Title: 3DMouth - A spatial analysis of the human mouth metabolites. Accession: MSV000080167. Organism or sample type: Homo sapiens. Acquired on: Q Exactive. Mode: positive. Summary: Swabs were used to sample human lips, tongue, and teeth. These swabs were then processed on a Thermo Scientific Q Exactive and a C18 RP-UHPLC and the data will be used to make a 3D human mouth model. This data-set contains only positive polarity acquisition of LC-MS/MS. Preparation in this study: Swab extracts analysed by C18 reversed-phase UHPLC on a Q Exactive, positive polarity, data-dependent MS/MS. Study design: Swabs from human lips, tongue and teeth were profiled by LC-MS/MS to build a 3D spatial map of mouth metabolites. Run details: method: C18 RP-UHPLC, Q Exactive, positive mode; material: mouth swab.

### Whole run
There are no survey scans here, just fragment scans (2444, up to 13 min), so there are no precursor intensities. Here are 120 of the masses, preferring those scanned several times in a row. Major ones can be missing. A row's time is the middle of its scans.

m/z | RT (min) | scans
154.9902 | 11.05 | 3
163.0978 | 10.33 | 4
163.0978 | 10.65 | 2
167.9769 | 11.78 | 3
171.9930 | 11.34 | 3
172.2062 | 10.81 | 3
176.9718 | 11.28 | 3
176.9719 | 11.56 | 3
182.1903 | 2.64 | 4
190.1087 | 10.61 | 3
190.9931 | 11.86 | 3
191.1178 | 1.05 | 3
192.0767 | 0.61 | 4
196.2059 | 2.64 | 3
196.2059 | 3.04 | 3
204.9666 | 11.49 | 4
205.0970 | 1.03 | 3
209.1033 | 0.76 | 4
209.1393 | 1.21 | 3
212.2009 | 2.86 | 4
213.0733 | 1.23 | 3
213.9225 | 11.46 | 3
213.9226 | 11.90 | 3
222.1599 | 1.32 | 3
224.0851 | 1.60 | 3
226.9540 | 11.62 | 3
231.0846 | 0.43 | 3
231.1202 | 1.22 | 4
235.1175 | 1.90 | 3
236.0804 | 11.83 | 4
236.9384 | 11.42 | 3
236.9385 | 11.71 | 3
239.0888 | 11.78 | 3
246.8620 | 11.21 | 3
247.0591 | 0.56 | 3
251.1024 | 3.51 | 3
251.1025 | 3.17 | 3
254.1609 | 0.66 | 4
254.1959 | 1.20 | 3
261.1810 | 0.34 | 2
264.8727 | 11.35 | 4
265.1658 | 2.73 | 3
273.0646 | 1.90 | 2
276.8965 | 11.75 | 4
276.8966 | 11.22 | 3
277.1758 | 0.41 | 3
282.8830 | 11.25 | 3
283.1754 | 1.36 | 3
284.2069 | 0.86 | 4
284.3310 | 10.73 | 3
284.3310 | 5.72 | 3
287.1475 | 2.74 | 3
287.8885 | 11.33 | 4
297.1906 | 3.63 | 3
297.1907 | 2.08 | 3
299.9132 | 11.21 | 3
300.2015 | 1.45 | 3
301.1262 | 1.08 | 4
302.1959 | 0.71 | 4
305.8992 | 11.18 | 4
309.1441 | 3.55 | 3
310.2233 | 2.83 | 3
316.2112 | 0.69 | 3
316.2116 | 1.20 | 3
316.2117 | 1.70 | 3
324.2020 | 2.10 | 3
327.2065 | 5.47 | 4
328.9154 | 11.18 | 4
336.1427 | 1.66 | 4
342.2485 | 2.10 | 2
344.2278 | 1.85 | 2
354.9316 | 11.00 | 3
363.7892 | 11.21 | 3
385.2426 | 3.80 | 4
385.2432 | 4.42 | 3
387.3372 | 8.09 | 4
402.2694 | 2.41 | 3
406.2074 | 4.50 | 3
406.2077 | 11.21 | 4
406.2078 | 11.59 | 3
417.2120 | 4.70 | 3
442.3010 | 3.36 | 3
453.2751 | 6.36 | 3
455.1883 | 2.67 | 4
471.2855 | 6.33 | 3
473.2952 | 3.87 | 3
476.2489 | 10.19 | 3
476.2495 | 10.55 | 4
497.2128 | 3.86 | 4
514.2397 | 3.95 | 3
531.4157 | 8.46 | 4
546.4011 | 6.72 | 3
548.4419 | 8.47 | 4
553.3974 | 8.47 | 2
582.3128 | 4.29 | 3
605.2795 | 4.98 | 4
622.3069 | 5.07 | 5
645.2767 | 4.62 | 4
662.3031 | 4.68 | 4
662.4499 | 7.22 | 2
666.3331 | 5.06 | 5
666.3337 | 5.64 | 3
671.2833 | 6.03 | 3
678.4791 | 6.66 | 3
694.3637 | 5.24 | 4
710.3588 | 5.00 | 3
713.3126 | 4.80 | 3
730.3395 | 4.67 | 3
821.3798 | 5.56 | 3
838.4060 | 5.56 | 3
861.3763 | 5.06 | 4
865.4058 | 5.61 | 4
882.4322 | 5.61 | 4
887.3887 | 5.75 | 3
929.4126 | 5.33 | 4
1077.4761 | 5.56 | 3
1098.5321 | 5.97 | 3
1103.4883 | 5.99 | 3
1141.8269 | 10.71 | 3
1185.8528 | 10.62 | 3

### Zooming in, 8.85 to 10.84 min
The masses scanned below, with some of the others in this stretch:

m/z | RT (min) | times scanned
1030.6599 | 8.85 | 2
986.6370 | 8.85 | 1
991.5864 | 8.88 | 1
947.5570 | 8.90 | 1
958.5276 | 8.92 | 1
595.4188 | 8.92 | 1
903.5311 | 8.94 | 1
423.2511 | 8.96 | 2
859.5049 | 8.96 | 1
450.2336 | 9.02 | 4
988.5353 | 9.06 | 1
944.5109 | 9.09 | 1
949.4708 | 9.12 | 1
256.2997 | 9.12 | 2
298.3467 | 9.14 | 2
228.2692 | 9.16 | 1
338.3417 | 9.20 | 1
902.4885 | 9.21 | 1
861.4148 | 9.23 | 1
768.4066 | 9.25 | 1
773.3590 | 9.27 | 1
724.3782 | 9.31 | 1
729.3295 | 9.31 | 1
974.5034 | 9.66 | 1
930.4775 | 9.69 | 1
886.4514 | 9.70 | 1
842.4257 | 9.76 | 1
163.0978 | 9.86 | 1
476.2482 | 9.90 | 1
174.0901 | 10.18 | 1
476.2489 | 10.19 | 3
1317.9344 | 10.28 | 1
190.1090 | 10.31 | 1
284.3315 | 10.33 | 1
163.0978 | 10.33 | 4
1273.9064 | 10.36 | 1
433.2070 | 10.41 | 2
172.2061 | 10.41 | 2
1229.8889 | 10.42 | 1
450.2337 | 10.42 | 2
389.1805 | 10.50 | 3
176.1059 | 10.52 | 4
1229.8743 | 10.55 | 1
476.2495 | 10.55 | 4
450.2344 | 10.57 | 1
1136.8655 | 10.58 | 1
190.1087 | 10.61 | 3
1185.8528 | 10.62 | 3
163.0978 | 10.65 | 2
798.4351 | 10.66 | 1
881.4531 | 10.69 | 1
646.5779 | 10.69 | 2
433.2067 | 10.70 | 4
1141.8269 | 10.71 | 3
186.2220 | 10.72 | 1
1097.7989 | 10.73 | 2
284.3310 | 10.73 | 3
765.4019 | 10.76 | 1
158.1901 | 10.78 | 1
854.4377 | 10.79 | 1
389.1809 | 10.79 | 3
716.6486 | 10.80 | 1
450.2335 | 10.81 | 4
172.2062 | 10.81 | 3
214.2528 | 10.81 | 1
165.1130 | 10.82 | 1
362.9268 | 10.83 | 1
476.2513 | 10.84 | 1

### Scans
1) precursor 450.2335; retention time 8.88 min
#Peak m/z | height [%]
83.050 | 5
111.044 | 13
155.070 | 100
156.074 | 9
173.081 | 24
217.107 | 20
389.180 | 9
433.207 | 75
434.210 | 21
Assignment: Assigned product ions: 433.207 C20H33O10+, 389.180 C18H29O9+, 111.044 C6H7O2+. Likely 1,4,7,14,17,20-hexaoxacyclohexacosane-8,13,21,26-tetrone, O=C1CCCCC(=O)OCCOCCOC(=O)CCCCC(=O)OCCOCCO1 (C20H32O10, [M+NH4]+). Estimated probability 0.74. Likely class: Carboxylic acids and derivatives.
Structure candidates for C20H32O10 [M+NH4]+, most likely first: 0.74 1,4,7,14,17,20-hexaoxacyclohexacosane-8,13,21,26-tetrone, O=C1CCCCC(=O)OCCOCCOC(=O)CCCCC(=O)OCCOCCO1 | 0.26 none of these

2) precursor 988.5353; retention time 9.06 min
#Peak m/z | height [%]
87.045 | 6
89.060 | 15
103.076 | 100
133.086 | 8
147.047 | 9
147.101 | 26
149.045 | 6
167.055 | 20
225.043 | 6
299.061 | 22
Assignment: Low-mass fragments fit 89.060 C4H9O2+, 87.045 C4H7O2+. Commonly read as 89.060 (polyethylene glycol unit), though other structures fit.

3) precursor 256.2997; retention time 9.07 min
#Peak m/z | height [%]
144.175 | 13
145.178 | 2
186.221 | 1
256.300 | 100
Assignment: Fragment formulas: 186.221 C12H28N+, 144.175 C9H22N+. Ion formula C17H38N+; adduct and structure open. Estimated probability 1.00. Likely class: Organonitrogen compounds.

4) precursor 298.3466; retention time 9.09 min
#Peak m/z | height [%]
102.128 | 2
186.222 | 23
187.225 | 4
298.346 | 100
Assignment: Peaks explained: 186.222 C12H28N+, 102.128 C6H16N+. Ion formula C20H44N+; adduct and structure open. Estimated probability 0.97. Likely class: Organonitrogen compounds.

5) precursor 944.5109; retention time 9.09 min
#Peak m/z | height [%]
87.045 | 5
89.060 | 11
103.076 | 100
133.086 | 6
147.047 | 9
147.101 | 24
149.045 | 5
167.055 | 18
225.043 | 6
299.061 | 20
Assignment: Low-mass fragments fit 89.060 C4H9O2+, 87.045 C4H7O2+.

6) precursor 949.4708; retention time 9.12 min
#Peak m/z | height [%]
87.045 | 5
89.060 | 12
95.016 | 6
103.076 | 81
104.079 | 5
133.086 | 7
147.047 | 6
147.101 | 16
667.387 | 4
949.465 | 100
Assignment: Low-mass fragments fit 89.060 C4H9O2+, 87.045 C4H7O2+. Commonly read as 89.060 (polyethylene glycol unit), though other structures fit.

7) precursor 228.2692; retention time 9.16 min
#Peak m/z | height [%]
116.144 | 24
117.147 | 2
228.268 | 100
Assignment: Ion formula C15H34N+; adduct and structure open. Estimated probability 1.00. Likely class: Organonitrogen compounds.

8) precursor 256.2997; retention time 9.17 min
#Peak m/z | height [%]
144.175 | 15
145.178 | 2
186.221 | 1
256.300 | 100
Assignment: Peaks explained: 186.221 C12H28N+, 144.175 C9H22N+. Ion formula C17H38N+; adduct and structure open. Estimated probability 1.00. Likely class: Organonitrogen compounds.

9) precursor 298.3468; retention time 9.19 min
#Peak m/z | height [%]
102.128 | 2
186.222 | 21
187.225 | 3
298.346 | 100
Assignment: Fragment formulas: 186.222 C12H28N+, 102.128 C6H16N+. Ion formula C20H44N+; adduct and structure open. Estimated probability 0.97. Likely class: Organonitrogen compounds.

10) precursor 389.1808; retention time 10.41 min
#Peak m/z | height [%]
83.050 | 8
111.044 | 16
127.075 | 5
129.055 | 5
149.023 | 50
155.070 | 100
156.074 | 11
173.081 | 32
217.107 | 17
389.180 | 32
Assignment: Assigned ions: 149.023 C8H5O3+, 111.044 C6H7O2+. [M+H]+ of C18H28O9; best candidate, uncertain: 1,4,7,14,17-pentaoxacyclotricosane-8,13,18,23-tetrone, O=C1CCCCC(=O)OCCOC(=O)CCCCC(=O)OCCOCCO1. Estimated probability 0.65.
Structure candidates for C18H28O9 [M+H]+, most likely first: 0.65 1,4,7,14,17-pentaoxacyclotricosane-8,13,18,23-tetrone, O=C1CCCCC(=O)OCCOC(=O)CCCCC(=O)OCCOCCO1 | 0.35 none of these

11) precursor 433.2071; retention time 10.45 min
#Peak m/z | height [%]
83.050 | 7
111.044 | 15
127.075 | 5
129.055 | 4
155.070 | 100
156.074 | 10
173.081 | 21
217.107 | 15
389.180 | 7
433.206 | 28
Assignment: Assigned product ions: 389.180 C18H29O9+, 129.055 C6H9O3+, 127.075 C7H11O2+, 111.044 C6H7O2+, 83.050 C5H7O+. [M+H]+ of C20H32O10; best candidate, uncertain: 1,4,7,14,17,20-hexaoxacyclohexacosane-8,13,21,26-tetrone, O=C1CCCCC(=O)OCCOCCOC(=O)CCCCC(=O)OCCOCCO1. Estimated probability 0.67. Likely class: Carboxylic acids and derivatives.
Structure candidates for C20H32O10 [M+H]+, most likely first: 0.67 1,4,7,14,17,20-hexaoxacyclohexacosane-8,13,21,26-tetrone, O=C1CCCCC(=O)OCCOCCOC(=O)CCCCC(=O)OCCOCCO1 | 0.33 none of these

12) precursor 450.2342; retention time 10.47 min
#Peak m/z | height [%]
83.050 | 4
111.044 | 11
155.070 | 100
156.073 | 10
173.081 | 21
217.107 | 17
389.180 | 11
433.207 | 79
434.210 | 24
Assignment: Fragment formulas: 433.207 C20H33O10+, 111.044 C6H7O2+. Likely 1,4,7,14,17,20-hexaoxacyclohexacosane-8,13,21,26-tetrone, O=C1CCCCC(=O)OCCOCCOC(=O)CCCCC(=O)OCCOCCO1 (C20H32O10, [M+NH4]+). Estimated probability 0.74.
Structure candidates for C20H32O10 [M+NH4]+, most likely first: 0.74 1,4,7,14,17,20-hexaoxacyclohexacosane-8,13,21,26-tetrone, O=C1CCCCC(=O)OCCOCCOC(=O)CCCCC(=O)OCCOCCO1 | 0.26 none of these

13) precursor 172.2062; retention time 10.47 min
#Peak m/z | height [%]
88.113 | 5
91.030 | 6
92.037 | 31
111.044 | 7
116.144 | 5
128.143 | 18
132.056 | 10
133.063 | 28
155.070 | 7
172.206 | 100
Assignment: Tentative composition C11H26N+. This spectrum alone may not be enough to confirm it.

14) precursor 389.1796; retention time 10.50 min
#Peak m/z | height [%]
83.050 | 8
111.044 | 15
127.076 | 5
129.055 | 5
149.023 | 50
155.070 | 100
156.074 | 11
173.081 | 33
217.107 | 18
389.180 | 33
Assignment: Assigned ions: 149.023 C8H5O3+, 129.055 C6H9O3+, 111.044 C6H7O2+, 83.050 C5H7O+. [M+H]+ of C18H28O9; best candidate, uncertain: 1,4,7,14,17-pentaoxacyclotricosane-8,13,18,23-tetrone, O=C1CCCCC(=O)OCCOC(=O)CCCCC(=O)OCCOCCO1. Estimated probability 0.65.
Structure candidates for C18H28O9 [M+H]+, most likely first: 0.65 1,4,7,14,17-pentaoxacyclotricosane-8,13,18,23-tetrone, O=C1CCCCC(=O)OCCOC(=O)CCCCC(=O)OCCOCCO1 | 0.35 none of these

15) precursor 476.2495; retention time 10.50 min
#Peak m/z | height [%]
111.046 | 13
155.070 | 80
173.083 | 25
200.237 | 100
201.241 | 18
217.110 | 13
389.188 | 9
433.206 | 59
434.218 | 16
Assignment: Formula candidates: C22H38NO10+, score 0.22.

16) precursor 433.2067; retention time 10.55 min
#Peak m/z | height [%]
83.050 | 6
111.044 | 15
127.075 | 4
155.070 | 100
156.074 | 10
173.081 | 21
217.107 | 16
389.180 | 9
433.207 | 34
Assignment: Fragment formulas: 389.180 C18H29O9+, 111.044 C6H7O2+, 83.050 C5H7O+. [M+H]+ of C20H32O10; best candidate, uncertain: 1,4,7,14,17,20-hexaoxacyclohexacosane-8,13,21,26-tetrone, O=C1CCCCC(=O)OCCOCCOC(=O)CCCCC(=O)OCCOCCO1. Estimated probability 0.67. Likely class: Carboxylic acids and derivatives.
Structure candidates for C20H32O10 [M+H]+, most likely first: 0.67 1,4,7,14,17,20-hexaoxacyclohexacosane-8,13,21,26-tetrone, O=C1CCCCC(=O)OCCOCCOC(=O)CCCCC(=O)OCCOCCO1 | 0.33 none of these

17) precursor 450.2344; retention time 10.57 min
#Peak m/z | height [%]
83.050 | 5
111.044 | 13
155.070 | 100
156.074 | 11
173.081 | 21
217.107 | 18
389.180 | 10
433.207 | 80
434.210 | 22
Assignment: Peaks explained: 433.207 C20H33O10+, 389.180 C18H29O9+, 111.044 C6H7O2+. Likely 1,4,7,14,17,20-hexaoxacyclohexacosane-8,13,21,26-tetrone, O=C1CCCCC(=O)OCCOCCOC(=O)CCCCC(=O)OCCOCCO1 (C20H32O10, [M+NH4]+). Estimated probability 0.74. Likely class: Carboxylic acids and derivatives.
Structure candidates for C20H32O10 [M+NH4]+, most likely first: 0.74 1,4,7,14,17,20-hexaoxacyclohexacosane-8,13,21,26-tetrone, O=C1CCCCC(=O)OCCOCCOC(=O)CCCCC(=O)OCCOCCO1 | 0.26 none of these

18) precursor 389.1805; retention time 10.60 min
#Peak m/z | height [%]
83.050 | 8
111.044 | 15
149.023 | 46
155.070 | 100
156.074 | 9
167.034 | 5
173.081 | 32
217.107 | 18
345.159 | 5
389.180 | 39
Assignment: Assigned ions: 149.023 C8H5O3+, 111.044 C6H7O2+. [M+H]+ of C18H28O9; best candidate, uncertain: 1,4,7,14,17-pentaoxacyclotricosane-8,13,18,23-tetrone, O=C1CCCCC(=O)OCCOC(=O)CCCCC(=O)OCCOCCO1. Estimated probability 0.65.
Structure candidates for C18H28O9 [M+H]+, most likely first: 0.65 1,4,7,14,17-pentaoxacyclotricosane-8,13,18,23-tetrone, O=C1CCCCC(=O)OCCOC(=O)CCCCC(=O)OCCOCCO1 | 0.35 none of these

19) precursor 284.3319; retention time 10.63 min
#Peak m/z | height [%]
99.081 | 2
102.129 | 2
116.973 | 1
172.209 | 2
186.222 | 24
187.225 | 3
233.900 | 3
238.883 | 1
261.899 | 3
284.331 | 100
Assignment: Tentative composition C19H42N+. A better scan would help confirm this. Estimated probability 0.81.

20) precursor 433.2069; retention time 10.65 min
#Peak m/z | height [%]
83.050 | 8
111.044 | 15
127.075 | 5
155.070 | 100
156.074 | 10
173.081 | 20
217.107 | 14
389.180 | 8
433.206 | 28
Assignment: Assigned product ions: 389.180 C18H29O9+, 127.075 C7H11O2+, 111.044 C6H7O2+, 83.050 C5H7O+. [M+H]+ of C20H32O10; best candidate, uncertain: 1,4,7,14,17,20-hexaoxacyclohexacosane-8,13,21,26-tetrone, O=C1CCCCC(=O)OCCOCCOC(=O)CCCCC(=O)OCCOCCO1. Estimated probability 0.67. Likely class: Carboxylic acids and derivatives.
Structure candidates for C20H32O10 [M+H]+, most likely first: 0.67 1,4,7,14,17,20-hexaoxacyclohexacosane-8,13,21,26-tetrone, O=C1CCCCC(=O)OCCOCCOC(=O)CCCCC(=O)OCCOCCO1 | 0.33 none of these

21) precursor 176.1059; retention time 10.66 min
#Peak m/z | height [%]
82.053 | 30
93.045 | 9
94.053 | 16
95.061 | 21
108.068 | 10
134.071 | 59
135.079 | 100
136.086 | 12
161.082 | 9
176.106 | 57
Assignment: Tentative composition C11H14NO+. A better scan would help confirm this. Estimated probability 0.83.

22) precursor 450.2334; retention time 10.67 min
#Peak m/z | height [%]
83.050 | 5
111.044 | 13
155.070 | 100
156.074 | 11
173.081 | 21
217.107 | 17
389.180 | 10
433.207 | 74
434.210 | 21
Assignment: Likely 1,4,7,14,17,20-hexaoxacyclohexacosane-8,13,21,26-tetrone, O=C1CCCCC(=O)OCCOCCOC(=O)CCCCC(=O)OCCOCCO1 (C20H32O10, [M+NH4]+). Estimated probability 0.74. Likely class: Carboxylic acids and derivatives.
Structure candidates for C20H32O10 [M+NH4]+, most likely first: 0.74 1,4,7,14,17,20-hexaoxacyclohexacosane-8,13,21,26-tetrone, O=C1CCCCC(=O)OCCOCCOC(=O)CCCCC(=O)OCCOCCO1 | 0.26 none of these

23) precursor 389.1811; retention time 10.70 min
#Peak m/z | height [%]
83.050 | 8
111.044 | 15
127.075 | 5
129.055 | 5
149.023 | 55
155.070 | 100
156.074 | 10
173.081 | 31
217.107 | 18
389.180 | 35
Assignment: Assigned ions: 149.023 C8H5O3+, 111.044 C6H7O2+, 83.050 C5H7O+. [M+H]+ of C18H28O9; best candidate, uncertain: 1,4,7,14,17-pentaoxacyclotricosane-8,13,18,23-tetrone, O=C1CCCCC(=O)OCCOC(=O)CCCCC(=O)OCCOCCO1. Estimated probability 0.65.
Structure candidates for C18H28O9 [M+H]+, most likely first: 0.65 1,4,7,14,17-pentaoxacyclotricosane-8,13,18,23-tetrone, O=C1CCCCC(=O)OCCOC(=O)CCCCC(=O)OCCOCCO1 | 0.35 none of these

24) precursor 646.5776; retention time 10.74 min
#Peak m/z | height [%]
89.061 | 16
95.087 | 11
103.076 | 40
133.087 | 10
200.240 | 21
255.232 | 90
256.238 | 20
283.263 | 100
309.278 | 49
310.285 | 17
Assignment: Reads as inorganic or metal-containing ion. A better scan would help confirm this. Estimated probability 0.73.

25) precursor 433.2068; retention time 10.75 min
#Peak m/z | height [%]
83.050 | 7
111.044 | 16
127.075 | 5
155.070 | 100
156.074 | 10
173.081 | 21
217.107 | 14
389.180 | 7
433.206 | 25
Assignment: Fragment formulas: 111.044 C6H7O2+, 83.050 C5H7O+. [M+H]+ of C20H32O10; best candidate, uncertain: 1,4,7,14,17,20-hexaoxacyclohexacosane-8,13,21,26-tetrone, O=C1CCCCC(=O)OCCOCCOC(=O)CCCCC(=O)OCCOCCO1. Estimated probability 0.67. Likely class: Carboxylic acids and derivatives.
Structure candidates for C20H32O10 [M+H]+, most likely first: 0.67 1,4,7,14,17,20-hexaoxacyclohexacosane-8,13,21,26-tetrone, O=C1CCCCC(=O)OCCOCCOC(=O)CCCCC(=O)OCCOCCO1 | 0.33 none of these

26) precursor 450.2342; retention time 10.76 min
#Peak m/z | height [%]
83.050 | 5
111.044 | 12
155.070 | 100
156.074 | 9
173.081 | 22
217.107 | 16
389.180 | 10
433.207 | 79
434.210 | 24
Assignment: Likely 1,4,7,14,17,20-hexaoxacyclohexacosane-8,13,21,26-tetrone, O=C1CCCCC(=O)OCCOCCOC(=O)CCCCC(=O)OCCOCCO1 (C20H32O10, [M+NH4]+). Estimated probability 0.74.
Structure candidates for C20H32O10 [M+NH4]+, most likely first: 0.74 1,4,7,14,17,20-hexaoxacyclohexacosane-8,13,21,26-tetrone, O=C1CCCCC(=O)OCCOCCOC(=O)CCCCC(=O)OCCOCCO1 | 0.26 none of these

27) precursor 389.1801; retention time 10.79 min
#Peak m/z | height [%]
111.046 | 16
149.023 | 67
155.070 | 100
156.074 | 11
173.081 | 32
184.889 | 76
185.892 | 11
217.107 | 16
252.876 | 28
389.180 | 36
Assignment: [M+H]+ of C18H28O9; best candidate, uncertain: 1,4,7,14,17-pentaoxacyclotricosane-8,13,18,23-tetrone, O=C1CCCCC(=O)OCCOC(=O)CCCCC(=O)OCCOCCO1. A better scan would help confirm this. Estimated probability 0.60.
Structure candidates for C18H28O9 [M+H]+, most likely first: 0.60 1,4,7,14,17-pentaoxacyclotricosane-8,13,18,23-tetrone, O=C1CCCCC(=O)OCCOC(=O)CCCCC(=O)OCCOCCO1 | 0.40 none of these

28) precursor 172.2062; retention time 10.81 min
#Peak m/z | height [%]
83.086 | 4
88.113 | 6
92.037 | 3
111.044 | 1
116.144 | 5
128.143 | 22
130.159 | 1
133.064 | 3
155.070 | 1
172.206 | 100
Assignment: Peaks explained: 128.143 C8H18N+, 88.113 C5H14N+. Likely formula C11H25N ([M+H]+, ion C11H26N+). Estimated probability 0.84. Likely class: Organonitrogen compounds.

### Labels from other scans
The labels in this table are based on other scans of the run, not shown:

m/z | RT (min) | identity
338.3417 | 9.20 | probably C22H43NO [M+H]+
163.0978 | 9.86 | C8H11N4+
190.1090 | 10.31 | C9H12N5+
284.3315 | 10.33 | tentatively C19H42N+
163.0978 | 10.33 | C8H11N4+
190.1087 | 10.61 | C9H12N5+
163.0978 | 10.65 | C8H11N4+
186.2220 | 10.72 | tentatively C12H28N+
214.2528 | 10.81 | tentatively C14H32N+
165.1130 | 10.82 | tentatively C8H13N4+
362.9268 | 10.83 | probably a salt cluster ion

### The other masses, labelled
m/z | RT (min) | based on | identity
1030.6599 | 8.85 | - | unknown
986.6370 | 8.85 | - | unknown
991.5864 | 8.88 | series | probably an ethoxylated polymer, one of a series with steps of C2H4O
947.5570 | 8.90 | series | probably an ethoxylated polymer, one of a series with steps of C2H4O
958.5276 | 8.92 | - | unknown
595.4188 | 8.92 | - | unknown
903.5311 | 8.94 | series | probably an ethoxylated polymer, one of a series with steps of C2H4O
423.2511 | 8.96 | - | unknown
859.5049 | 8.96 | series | probably an ethoxylated polymer, one of a series with steps of C2H4O
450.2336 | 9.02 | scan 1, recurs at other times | likely 1,4,7,14,17,20-hexaoxacyclohexacosane-8,13,21,26-tetrone, C20H32O10 [M+NH4]+, usually a lab contaminant (perhaps background, or a peak's tail)
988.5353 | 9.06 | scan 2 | unknown
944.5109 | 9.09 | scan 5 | unknown
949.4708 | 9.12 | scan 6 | unknown
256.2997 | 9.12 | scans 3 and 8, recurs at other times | C17H38N+ (perhaps background, or a peak's tail)
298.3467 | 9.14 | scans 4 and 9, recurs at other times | C20H44N+ (perhaps background, or a peak's tail)
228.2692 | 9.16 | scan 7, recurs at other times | C15H34N+ (perhaps background, or a peak's tail)
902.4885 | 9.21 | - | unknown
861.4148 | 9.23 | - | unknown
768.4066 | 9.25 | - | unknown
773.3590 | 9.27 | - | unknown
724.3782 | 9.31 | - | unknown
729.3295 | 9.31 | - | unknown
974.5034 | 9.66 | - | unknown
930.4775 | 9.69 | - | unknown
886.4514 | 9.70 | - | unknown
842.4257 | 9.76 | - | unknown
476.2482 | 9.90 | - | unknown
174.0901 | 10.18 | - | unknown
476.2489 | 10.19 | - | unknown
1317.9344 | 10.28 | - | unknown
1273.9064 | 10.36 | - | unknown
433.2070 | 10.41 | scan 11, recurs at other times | tentatively 1,4,7,14,17,20-hexaoxacyclohexacosane-8,13,21,26-tetrone, C20H32O10 [M+H]+, usually a lab contaminant (perhaps background, or a peak's tail)
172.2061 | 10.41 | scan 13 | tentatively C11H26N+
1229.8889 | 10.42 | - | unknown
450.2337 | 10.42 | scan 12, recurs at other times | likely 1,4,7,14,17,20-hexaoxacyclohexacosane-8,13,21,26-tetrone, C20H32O10 [M+NH4]+, usually a lab contaminant (perhaps background, or a peak's tail)
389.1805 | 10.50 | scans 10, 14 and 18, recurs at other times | tentatively 1,4,7,14,17-pentaoxacyclotricosane-8,13,18,23-tetrone, C18H28O9 [M+H]+, usually a lab contaminant (perhaps background, or a peak's tail)
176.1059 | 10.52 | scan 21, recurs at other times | tentatively C11H14NO+ (perhaps background, or a peak's tail)
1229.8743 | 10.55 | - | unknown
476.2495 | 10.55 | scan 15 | unknown
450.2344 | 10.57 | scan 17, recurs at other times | likely 1,4,7,14,17,20-hexaoxacyclohexacosane-8,13,21,26-tetrone, C20H32O10 [M+NH4]+, usually a lab contaminant (perhaps background, or a peak's tail)
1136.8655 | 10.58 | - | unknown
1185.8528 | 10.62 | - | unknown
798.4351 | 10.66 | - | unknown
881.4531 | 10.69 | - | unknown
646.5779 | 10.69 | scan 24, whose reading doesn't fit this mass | unknown
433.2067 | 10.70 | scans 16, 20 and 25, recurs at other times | tentatively 1,4,7,14,17,20-hexaoxacyclohexacosane-8,13,21,26-tetrone, C20H32O10 [M+H]+, usually a lab contaminant (perhaps background, or a peak's tail)
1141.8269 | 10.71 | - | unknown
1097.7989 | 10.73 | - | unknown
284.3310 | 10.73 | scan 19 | tentatively C19H42N+
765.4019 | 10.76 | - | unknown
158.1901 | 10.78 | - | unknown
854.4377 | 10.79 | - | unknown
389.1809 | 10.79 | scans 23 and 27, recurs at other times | tentatively 1,4,7,14,17-pentaoxacyclotricosane-8,13,18,23-tetrone, C18H28O9 [M+H]+, usually a lab contaminant (perhaps background, or a peak's tail)
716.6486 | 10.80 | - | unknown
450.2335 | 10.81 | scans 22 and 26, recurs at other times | likely 1,4,7,14,17,20-hexaoxacyclohexacosane-8,13,21,26-tetrone, C20H32O10 [M+NH4]+, usually a lab contaminant (perhaps background, or a peak's tail)
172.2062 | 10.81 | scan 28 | probably C11H25N [M+H]+
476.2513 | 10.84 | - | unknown